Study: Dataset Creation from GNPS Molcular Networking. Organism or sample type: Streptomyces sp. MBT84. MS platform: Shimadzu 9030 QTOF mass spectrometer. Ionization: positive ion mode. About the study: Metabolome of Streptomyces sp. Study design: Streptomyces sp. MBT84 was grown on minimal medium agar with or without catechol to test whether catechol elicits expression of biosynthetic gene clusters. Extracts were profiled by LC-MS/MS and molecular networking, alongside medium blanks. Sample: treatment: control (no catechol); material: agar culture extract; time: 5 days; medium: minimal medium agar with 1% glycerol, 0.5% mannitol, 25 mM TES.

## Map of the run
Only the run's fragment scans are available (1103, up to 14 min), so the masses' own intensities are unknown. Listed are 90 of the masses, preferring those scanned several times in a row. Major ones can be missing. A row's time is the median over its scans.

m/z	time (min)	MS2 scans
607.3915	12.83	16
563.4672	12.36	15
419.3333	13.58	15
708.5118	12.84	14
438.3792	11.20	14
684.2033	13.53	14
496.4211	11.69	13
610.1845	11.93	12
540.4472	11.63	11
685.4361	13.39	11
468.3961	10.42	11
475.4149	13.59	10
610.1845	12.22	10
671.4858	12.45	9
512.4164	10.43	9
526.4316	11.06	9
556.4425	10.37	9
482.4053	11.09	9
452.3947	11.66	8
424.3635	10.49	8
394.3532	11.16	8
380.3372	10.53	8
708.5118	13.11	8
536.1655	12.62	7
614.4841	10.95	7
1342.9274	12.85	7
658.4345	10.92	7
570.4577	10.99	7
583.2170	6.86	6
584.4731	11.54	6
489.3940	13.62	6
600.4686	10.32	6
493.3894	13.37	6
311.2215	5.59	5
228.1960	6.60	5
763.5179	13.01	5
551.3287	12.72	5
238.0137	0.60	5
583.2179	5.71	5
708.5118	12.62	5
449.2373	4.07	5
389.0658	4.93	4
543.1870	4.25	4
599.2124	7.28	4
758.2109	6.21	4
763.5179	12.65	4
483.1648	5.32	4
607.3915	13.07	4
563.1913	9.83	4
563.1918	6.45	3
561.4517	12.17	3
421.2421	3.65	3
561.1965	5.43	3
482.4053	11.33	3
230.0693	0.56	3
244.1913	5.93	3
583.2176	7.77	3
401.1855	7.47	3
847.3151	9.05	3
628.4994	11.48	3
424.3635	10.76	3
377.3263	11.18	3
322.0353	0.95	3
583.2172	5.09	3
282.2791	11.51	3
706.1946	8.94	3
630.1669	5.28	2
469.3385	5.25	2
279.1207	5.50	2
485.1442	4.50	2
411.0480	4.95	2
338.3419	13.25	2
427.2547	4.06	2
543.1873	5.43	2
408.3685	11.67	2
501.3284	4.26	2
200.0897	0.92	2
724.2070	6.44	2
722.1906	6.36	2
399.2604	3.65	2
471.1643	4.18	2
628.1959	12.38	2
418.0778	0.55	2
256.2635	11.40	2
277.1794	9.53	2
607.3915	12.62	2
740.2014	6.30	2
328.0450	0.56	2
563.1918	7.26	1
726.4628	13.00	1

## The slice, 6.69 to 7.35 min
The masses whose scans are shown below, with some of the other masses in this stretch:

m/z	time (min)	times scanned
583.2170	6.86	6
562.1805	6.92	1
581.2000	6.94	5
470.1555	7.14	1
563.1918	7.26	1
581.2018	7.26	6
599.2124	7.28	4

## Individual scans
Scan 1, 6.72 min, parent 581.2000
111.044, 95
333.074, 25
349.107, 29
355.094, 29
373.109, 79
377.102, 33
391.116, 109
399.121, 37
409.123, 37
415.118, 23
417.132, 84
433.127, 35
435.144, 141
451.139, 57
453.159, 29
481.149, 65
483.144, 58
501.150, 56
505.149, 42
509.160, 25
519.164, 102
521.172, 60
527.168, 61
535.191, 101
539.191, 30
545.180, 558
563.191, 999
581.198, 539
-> Level 4: C25H28ClF3N8O3 | [M+H]+.
Fragment ions:
- 581.198 precursor
- 563.191 C25H27ClF3N8O2+ (loss of H2O)
- 545.180 C25H25ClF3N8O+ (loss of 2 H2O)
- 535.191 C24H28ClF2N7O3+•
- 527.168 C25H23ClF3N8+ (loss of 3 H2O)
- 519.164 C23H23ClF3N8O+ (loss of C2H6O2)
- 483.144 C22H21ClFN8O2+
- 391.116 C22H14F3N4+

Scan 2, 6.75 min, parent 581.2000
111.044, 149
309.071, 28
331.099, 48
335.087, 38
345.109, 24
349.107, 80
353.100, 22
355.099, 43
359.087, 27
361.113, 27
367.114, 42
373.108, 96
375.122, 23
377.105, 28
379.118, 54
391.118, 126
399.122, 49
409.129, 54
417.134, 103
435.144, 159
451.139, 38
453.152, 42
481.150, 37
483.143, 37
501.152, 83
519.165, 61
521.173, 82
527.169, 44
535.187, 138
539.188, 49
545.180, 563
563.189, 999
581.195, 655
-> Neutral losses: H2O to 563.189, 2 H2O to 545.180. Fragments with one fitting formula: 111.044 C6H7O2+.

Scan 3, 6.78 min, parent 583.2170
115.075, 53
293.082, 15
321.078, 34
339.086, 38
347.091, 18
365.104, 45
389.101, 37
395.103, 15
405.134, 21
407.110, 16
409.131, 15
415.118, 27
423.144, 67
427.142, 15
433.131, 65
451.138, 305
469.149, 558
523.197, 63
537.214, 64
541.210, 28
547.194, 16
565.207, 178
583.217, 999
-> C31H35O11+; most likely C31H34O11 as [M+H]+. No structure assigned. Estimated probability 0.93.
Fragment ions:
- 583.217 precursor
- 565.207 C31H33O10+ (loss of H2O)
- 537.214 C30H33O9+ (loss of CH2O2)
- 523.197 C29H31O9+ (loss of C2H4O2)
- 469.149 C25H25O9+ (loss of C6H10O2)
- 451.138 C25H23O8+ (loss of C6H12O3)
- 423.144 C24H23O7+ (loss of C7H12O4)
- 389.101 C23H17O6+ (loss of C8H18O5)
- 339.086 C19H15O6+
- 115.075 C6H11O2+

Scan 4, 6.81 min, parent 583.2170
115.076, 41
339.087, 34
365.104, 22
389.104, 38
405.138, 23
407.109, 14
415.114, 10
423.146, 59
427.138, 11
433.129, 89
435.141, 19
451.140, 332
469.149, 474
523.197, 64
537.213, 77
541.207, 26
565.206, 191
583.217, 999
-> C31H35O11+; most likely C31H34O11 as [M+H]+. No structure assigned. Estimated probability 0.93.
Fragment ions:
- 583.217 precursor
- 565.206 C31H33O10+ (loss of H2O)
- 541.207 C29H33O10+ (loss of C2H2O)
- 537.213 C30H33O9+ (loss of CH2O2)
- 523.197 C29H31O9+ (loss of C2H4O2)
- 469.149 C25H25O9+ (loss of C6H10O2)
- 433.129 C25H21O7+ (loss of C6H14O4)
- 405.138 C17H25O11+ (loss of C14H10)
- 339.087 C19H15O6+
- 115.076 C6H11O2+

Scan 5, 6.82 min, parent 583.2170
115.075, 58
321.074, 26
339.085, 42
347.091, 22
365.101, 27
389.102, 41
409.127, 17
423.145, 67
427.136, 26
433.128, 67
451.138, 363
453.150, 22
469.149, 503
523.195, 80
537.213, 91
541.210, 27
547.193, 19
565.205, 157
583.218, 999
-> C31H35O11+; most likely C31H34O11 as [M+H]+. No structure assigned. Estimated probability 0.93.
Fragment ions:
- 583.218 precursor
- 565.205 C31H33O10+ (loss of H2O)
- 537.213 C30H33O9+ (loss of CH2O2)
- 523.195 C29H31O9+ (loss of C2H4O2)
- 469.149 C25H25O9+ (loss of C6H10O2)
- 451.138 C25H23O8+ (loss of C6H12O3)
- 433.128 C25H21O7+ (loss of C6H14O4)
- 423.145 C24H23O7+ (loss of C7H12O4)
- 389.102 C23H17O6+ (loss of C8H18O5)
- 365.101 C21H17O6+
- 347.091 C21H15O5+
- 339.085 C19H15O6+
- 115.075 C6H11O2+

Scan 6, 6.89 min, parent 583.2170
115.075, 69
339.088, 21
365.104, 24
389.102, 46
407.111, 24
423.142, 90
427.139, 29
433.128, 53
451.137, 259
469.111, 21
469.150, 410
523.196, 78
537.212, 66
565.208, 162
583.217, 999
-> C31H35O11+; most likely C31H34O11 as [M+H]+. No structure assigned. Estimated probability 0.93.
Fragment ions:
- 583.217 precursor
- 565.208 C31H33O10+ (loss of H2O)
- 537.212 C30H33O9+ (loss of CH2O2)
- 523.196 C29H31O9+ (loss of C2H4O2)
- 469.150 C25H25O9+ (loss of C6H10O2)
- 469.111 C24H21O10+ (loss of C7H14O)
- 451.137 C25H23O8+ (loss of C6H12O3)
- 433.128 C25H21O7+ (loss of C6H14O4)
- 427.139 C23H23O8+ (loss of C8H12O3)
- 423.142 C24H23O7+ (loss of C7H12O4)
- 407.111 C23H19O7+ (loss of C8H16O4)
- 389.102 C23H17O6+ (loss of C8H18O5)
- 115.075 C6H11O2+

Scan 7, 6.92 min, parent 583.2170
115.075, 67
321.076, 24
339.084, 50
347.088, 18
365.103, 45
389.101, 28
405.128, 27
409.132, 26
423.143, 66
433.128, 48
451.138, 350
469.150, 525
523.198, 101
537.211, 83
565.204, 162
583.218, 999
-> C31H35O11+; most likely C31H34O11 as [M+H]+. No structure assigned. This scan alone may not settle the call. Estimated probability 0.87.
Fragment ions:
- 583.218 precursor
- 565.204 C31H33O10+ (loss of H2O)
- 537.211 C30H33O9+ (loss of CH2O2)
- 469.150 C25H25O9+ (loss of C6H10O2)
- 451.138 C25H23O8+ (loss of C6H12O3)
- 433.128 C25H21O7+ (loss of C6H14O4)
- 423.143 C24H23O7+ (loss of C7H12O4)
- 389.101 C23H17O6+ (loss of C8H18O5)
- 365.103 C21H17O6+
- 321.076 C19H13O5+
- 115.075 C6H11O2+

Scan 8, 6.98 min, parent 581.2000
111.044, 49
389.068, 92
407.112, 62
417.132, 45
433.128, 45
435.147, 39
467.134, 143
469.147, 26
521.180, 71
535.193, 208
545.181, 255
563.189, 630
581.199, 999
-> Ion formula probably C31H33O11+. Estimated probability 0.61.
Fragment ions:
- 581.199 precursor
- 563.189 C31H31O10+ (loss of H2O)
- 545.181 C31H29O9+ (loss of 2 H2O)
- 521.180 C29H29O9+ (loss of C2H4O2)
- 469.147 C25H25O9+ (loss of C6H8O2)
- 467.134 C25H23O9+ (loss of C6H10O2)
- 433.128 C25H21O7+ (loss of C6H12O4)
- 417.132 C25H21O6+ (loss of C6H12O5)
- 407.112 C23H19O7+ (loss of C8H14O4)
- 111.044 C6H7O2+

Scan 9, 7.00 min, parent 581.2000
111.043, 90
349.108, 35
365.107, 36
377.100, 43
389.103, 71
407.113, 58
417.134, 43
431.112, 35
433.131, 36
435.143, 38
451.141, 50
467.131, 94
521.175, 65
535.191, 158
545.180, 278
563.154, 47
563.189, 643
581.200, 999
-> Neutral losses: H2O to 563.189, 2 H2O to 545.180.

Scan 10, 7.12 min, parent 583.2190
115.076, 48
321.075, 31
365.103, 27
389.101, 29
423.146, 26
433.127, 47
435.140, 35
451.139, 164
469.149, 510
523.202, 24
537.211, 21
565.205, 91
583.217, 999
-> C31H35O11+; most likely C31H34O11 as [M+H]+. No structure assigned. Estimated probability 0.92.
Fragment ions:
- 583.217 precursor
- 565.205 C31H33O10+ (loss of H2O)
- 537.211 C30H33O9+ (loss of CH2O2)
- 469.149 C25H25O9+ (loss of C6H10O2)
- 451.139 C25H23O8+ (loss of C6H12O3)
- 433.127 C25H21O7+ (loss of C6H14O4)
- 389.101 C23H17O6+ (loss of C8H18O5)
- 365.103 C21H17O6+
- 321.075 C19H13O5+
- 115.076 C6H11O2+

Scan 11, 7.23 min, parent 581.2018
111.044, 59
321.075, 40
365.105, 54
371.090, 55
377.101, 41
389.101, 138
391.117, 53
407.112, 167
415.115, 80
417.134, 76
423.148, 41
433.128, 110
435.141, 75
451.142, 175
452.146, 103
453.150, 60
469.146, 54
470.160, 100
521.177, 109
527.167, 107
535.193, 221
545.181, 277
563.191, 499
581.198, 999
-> C31H33O11+; most likely C31H32O11 as [M+H]+. No structure assigned. Estimated probability 0.77.
Fragment ions:
- 581.198 precursor
- 563.191 C31H31O10+ (loss of H2O)
- 545.181 C31H29O9+ (loss of 2 H2O)
- 452.146 C25H24O8+•
- 433.128 C25H21O7+ (loss of C6H12O4)
- 417.134 C25H21O6+ (loss of C6H12O5)
- 407.112 C23H19O7+ (loss of C8H14O4)
- 391.117 C23H19O6+ (loss of C8H14O5)
- 389.101 C23H17O6+ (loss of C8H16O5)
- 377.101 C22H17O6+
- 371.090 C23H15O5+
- 321.075 C19H13O5+
- 111.044 C6H7O2+

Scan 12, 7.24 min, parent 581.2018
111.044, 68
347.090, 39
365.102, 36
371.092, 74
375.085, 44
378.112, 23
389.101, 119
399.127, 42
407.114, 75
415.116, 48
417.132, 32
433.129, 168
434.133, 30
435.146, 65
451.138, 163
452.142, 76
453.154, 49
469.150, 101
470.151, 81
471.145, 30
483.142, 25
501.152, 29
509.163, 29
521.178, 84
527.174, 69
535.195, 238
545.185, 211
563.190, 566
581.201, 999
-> C31H33O11+; most likely C31H32O11 as [M+H]+. No structure assigned. Estimated probability 0.77.
Fragment ions:
- 581.201 precursor
- 563.190 C31H31O10+ (loss of H2O)
- 535.195 C30H31O9+ (loss of CH2O2)
- 521.178 C29H29O9+ (loss of C2H4O2)
- 501.152 C29H25O8+
- 483.142 C29H23O7+
- 471.145 C28H23O7+
- 469.150 C25H25O9+ (loss of C6H8O2)
- 453.154 C25H25O8+ (loss of C6H8O3)
- 451.138 C25H23O8+ (loss of C6H10O3)
- 433.129 C25H21O7+ (loss of C6H12O4)
- 417.132 C25H21O6+ (loss of C6H12O5)
- 415.116 C25H19O6+ (loss of C6H14O5)
- 407.114 C23H19O7+ (loss of C8H14O4)
- 399.127 C18H23O10+ (loss of C13H10O)
- 389.101 C23H17O6+ (loss of C8H16O5)
- 375.085 C22H15O6+
- 371.092 C23H15O5+
- 365.102 C21H17O6+
- 347.090 C21H15O5+
- 111.044 C6H7O2+

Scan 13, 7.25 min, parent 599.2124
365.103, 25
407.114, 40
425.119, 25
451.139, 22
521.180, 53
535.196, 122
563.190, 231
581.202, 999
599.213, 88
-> C31H35O12+; most likely C31H34O12 as [M+H]+. No structure assigned. Estimated probability 0.91.
Fragment ions:
- 599.213 precursor
- 581.202 C31H33O11+ (loss of H2O)
- 563.190 C31H31O10+ (loss of 2 H2O)
- 535.196 C30H31O9+ (loss of CH2O2 + H2O)
- 521.180 C29H29O9+ (loss of C2H6O3)

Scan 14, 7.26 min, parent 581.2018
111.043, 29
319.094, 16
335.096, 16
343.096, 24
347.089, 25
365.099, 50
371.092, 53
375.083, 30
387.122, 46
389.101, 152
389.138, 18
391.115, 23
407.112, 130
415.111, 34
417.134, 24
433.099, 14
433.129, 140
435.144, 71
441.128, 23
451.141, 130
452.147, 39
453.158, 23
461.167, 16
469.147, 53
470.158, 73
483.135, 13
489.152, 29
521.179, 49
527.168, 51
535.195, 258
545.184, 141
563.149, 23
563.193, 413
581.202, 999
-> C31H33O11+; most likely C31H32O11 as [M+H]+. No structure assigned. Estimated probability 0.76.
Fragment ions:
- 581.202 precursor
- 563.193 C31H31O10+ (loss of H2O)
- 535.195 C30H31O9+ (loss of CH2O2)
- 527.168 C31H27O8+ (loss of 3 H2O)
- 521.179 C29H29O9+ (loss of C2H4O2)
- 470.158 C25H26O9+•
- 469.147 C25H25O9+ (loss of C6H8O2)
- 435.144 C25H23O7+ (loss of C6H10O4)
- 433.129 C25H21O7+ (loss of C6H12O4)
- 417.134 C25H21O6+ (loss of C6H12O5)
- 407.112 C23H19O7+ (loss of C8H14O4)
- 389.138 C24H21O5+ (loss of C7H12O6)
- 389.101 C23H17O6+ (loss of C8H16O5)
- 387.122 C24H19O5+ (loss of C7H14O6)
- 371.092 C23H15O5+
- 343.096 C22H15O4+
- 111.043 C6H7O2+

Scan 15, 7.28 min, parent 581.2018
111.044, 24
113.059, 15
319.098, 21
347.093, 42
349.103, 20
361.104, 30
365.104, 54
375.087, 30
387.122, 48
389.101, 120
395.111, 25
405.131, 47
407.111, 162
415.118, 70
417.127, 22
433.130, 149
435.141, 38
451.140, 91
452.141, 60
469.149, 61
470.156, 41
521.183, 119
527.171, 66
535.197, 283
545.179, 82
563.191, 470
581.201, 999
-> The ion is C31H33O11+. This ion alone may not settle the call. Estimated probability 0.95.
Fragment ions:
- 581.201 precursor
- 563.191 C31H31O10+ (loss of H2O)
- 545.179 C31H29O9+ (loss of 2 H2O)
- 535.197 C30H31O9+ (loss of CH2O2)
- 527.171 C31H27O8+ (loss of 3 H2O)
- 469.149 C25H25O9+ (loss of C6H8O2)
- 451.140 C25H23O8+ (loss of C6H10O3)
- 433.130 C25H21O7+ (loss of C6H12O4)
- 415.118 C25H19O6+ (loss of C6H14O5)
- 407.111 C23H19O7+ (loss of C8H14O4)
- 395.111 C22H19O7+ (loss of C9H14O4)
- 389.101 C23H17O6+ (loss of C8H16O5)
- 387.122 C24H19O5+ (loss of C7H14O6)
- 375.087 C22H15O6+
- 111.044 C6H7O2+

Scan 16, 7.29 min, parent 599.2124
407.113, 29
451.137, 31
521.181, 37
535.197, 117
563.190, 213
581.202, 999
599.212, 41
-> C31H35O12+; most likely C31H34O12 as [M+H]+. No structure assigned. Estimated probability 0.91.
Fragment ions:
- 599.212 precursor
- 581.202 C31H33O11+ (loss of H2O)
- 563.190 C31H31O10+ (loss of 2 H2O)
- 535.197 C30H31O9+ (loss of CH2O2 + H2O)

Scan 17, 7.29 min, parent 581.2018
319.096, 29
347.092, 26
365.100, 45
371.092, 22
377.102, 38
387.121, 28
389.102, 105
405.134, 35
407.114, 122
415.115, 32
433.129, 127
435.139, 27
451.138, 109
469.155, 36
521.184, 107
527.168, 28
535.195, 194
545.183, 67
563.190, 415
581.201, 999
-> The ion is C31H33O11+. This ion alone may not settle the call. Estimated probability 0.96.
Fragment ions:
- 581.201 precursor
- 563.190 C31H31O10+ (loss of H2O)
- 535.195 C30H31O9+ (loss of CH2O2)
- 527.168 C31H27O8+ (loss of 3 H2O)
- 451.138 C25H23O8+ (loss of C6H10O3)
- 433.129 C25H21O7+ (loss of C6H12O4)
- 407.114 C23H19O7+ (loss of C8H14O4)
- 405.134 C24H21O6+ (loss of C7H12O5)
- 389.102 C23H17O6+ (loss of C8H16O5)
- 387.121 C24H19O5+ (loss of C7H14O6)
- 377.102 C22H17O6+
- 371.092 C23H15O5+
- 365.100 C21H17O6+
- 347.092 C21H15O5+
- 319.096 C20H15O4+

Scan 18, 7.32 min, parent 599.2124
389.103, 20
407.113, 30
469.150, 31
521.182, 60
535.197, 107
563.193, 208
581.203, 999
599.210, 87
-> C31H35O12+; most likely C31H34O12 as [M+H]+. No structure assigned. Estimated probability 0.91.
Fragment ions:
- 599.210 precursor
- 581.203 C31H33O11+ (loss of H2O)
- 563.193 C31H31O10+ (loss of 2 H2O)
- 535.197 C30H31O9+ (loss of CH2O2 + H2O)
- 521.182 C29H29O9+ (loss of C2H6O3)

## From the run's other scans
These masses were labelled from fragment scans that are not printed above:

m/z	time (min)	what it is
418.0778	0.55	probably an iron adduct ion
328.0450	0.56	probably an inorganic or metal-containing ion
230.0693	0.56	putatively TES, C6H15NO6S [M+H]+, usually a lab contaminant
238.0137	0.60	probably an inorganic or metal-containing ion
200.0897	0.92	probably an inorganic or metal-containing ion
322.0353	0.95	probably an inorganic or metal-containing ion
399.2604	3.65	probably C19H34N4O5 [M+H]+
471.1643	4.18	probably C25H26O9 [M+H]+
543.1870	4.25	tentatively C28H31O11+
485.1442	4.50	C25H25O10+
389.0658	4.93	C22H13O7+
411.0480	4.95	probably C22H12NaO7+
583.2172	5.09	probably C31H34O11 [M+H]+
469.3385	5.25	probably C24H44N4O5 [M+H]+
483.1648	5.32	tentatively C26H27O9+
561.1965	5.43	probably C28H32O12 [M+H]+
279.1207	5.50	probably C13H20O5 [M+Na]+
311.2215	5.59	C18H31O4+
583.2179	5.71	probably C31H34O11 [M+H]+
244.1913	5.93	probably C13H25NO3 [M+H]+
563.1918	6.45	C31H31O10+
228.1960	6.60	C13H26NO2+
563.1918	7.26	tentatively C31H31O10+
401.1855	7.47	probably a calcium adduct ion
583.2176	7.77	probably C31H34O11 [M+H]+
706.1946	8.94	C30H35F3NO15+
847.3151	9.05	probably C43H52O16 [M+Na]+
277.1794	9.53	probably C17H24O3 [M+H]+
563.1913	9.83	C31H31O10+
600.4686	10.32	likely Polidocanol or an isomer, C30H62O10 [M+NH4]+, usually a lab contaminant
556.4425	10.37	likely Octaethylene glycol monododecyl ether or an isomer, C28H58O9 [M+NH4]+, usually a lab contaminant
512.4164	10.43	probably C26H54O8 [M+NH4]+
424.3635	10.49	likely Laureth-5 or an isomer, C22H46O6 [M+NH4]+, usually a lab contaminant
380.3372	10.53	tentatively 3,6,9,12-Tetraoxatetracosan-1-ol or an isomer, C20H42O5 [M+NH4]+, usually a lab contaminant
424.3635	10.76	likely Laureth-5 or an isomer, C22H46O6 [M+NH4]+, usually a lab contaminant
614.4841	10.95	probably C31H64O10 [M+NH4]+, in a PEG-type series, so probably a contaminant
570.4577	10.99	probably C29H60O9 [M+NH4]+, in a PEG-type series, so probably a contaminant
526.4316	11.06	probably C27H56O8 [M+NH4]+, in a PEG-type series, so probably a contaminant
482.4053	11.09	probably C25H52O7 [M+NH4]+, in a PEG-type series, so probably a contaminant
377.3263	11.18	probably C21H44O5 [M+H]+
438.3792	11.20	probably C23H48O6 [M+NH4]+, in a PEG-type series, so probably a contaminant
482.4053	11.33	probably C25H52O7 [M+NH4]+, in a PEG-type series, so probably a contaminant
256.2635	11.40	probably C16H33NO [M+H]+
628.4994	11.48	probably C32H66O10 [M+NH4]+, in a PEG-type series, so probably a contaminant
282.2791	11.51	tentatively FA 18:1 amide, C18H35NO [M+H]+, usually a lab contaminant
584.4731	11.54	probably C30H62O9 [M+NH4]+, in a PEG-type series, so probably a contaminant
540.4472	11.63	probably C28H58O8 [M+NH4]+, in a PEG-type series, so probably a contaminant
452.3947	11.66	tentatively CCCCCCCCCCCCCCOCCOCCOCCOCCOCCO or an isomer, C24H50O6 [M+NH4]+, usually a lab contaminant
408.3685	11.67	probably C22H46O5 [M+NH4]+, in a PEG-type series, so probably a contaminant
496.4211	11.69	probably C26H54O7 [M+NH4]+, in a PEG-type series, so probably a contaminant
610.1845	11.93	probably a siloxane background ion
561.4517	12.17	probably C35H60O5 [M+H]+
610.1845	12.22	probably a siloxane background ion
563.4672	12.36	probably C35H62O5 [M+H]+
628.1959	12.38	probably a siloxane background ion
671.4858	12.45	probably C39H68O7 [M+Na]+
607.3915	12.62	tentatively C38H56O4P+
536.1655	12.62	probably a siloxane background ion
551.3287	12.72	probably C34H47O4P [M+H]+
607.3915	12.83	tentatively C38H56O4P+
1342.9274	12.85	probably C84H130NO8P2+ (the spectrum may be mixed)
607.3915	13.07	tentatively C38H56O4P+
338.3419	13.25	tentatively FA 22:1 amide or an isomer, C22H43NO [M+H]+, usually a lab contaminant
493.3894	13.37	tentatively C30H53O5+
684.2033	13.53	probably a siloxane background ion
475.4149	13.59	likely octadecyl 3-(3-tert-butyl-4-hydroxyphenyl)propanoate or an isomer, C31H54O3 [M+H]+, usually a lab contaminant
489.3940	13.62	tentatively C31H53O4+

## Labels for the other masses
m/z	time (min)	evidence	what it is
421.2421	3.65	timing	probably [M+Na]+ of the molecule that gives 399.2604 (C19H34N4O5)
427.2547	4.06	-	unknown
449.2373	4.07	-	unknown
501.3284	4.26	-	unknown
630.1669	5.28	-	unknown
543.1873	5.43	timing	probably [M+H-H2O]+ of the molecule that gives 561.1965 (C28H32O12)
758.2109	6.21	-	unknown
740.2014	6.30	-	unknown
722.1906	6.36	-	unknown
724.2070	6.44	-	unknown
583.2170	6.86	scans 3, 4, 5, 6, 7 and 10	probably C31H34O11 [M+H]+
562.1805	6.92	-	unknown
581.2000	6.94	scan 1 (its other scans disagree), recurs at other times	probably C25H28ClF3N8O3 [M+H]+ (perhaps background, or a peak's tail)
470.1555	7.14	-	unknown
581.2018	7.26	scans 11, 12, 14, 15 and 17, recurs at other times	probably C31H32O11 [M+H]+ (perhaps background, or a peak's tail)
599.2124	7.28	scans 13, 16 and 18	probably C31H34O12 [M+H]+
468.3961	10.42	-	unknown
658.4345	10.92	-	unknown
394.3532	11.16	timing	probably [M+NH4]+ of the molecule that gives 377.3263 (C21H44O5)
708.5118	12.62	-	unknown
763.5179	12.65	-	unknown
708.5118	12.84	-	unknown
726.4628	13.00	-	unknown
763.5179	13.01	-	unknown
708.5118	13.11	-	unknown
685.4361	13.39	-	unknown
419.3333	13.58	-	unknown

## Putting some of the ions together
- At 3.65 min, 2 masses probably come from one molecule, C19H34N4O5: 399.2604 [M+H]+ and 421.2421 [M+Na]+.
- At 5.43 min, 2 masses probably come from one molecule, C28H32O12: 561.1965 [M+H]+ and 543.1873 [M+H-H2O]+.
- At 11.18 min, 2 masses probably come from one molecule, C21H44O5: 377.3263 [M+H]+ and 394.3532 [M+NH4]+.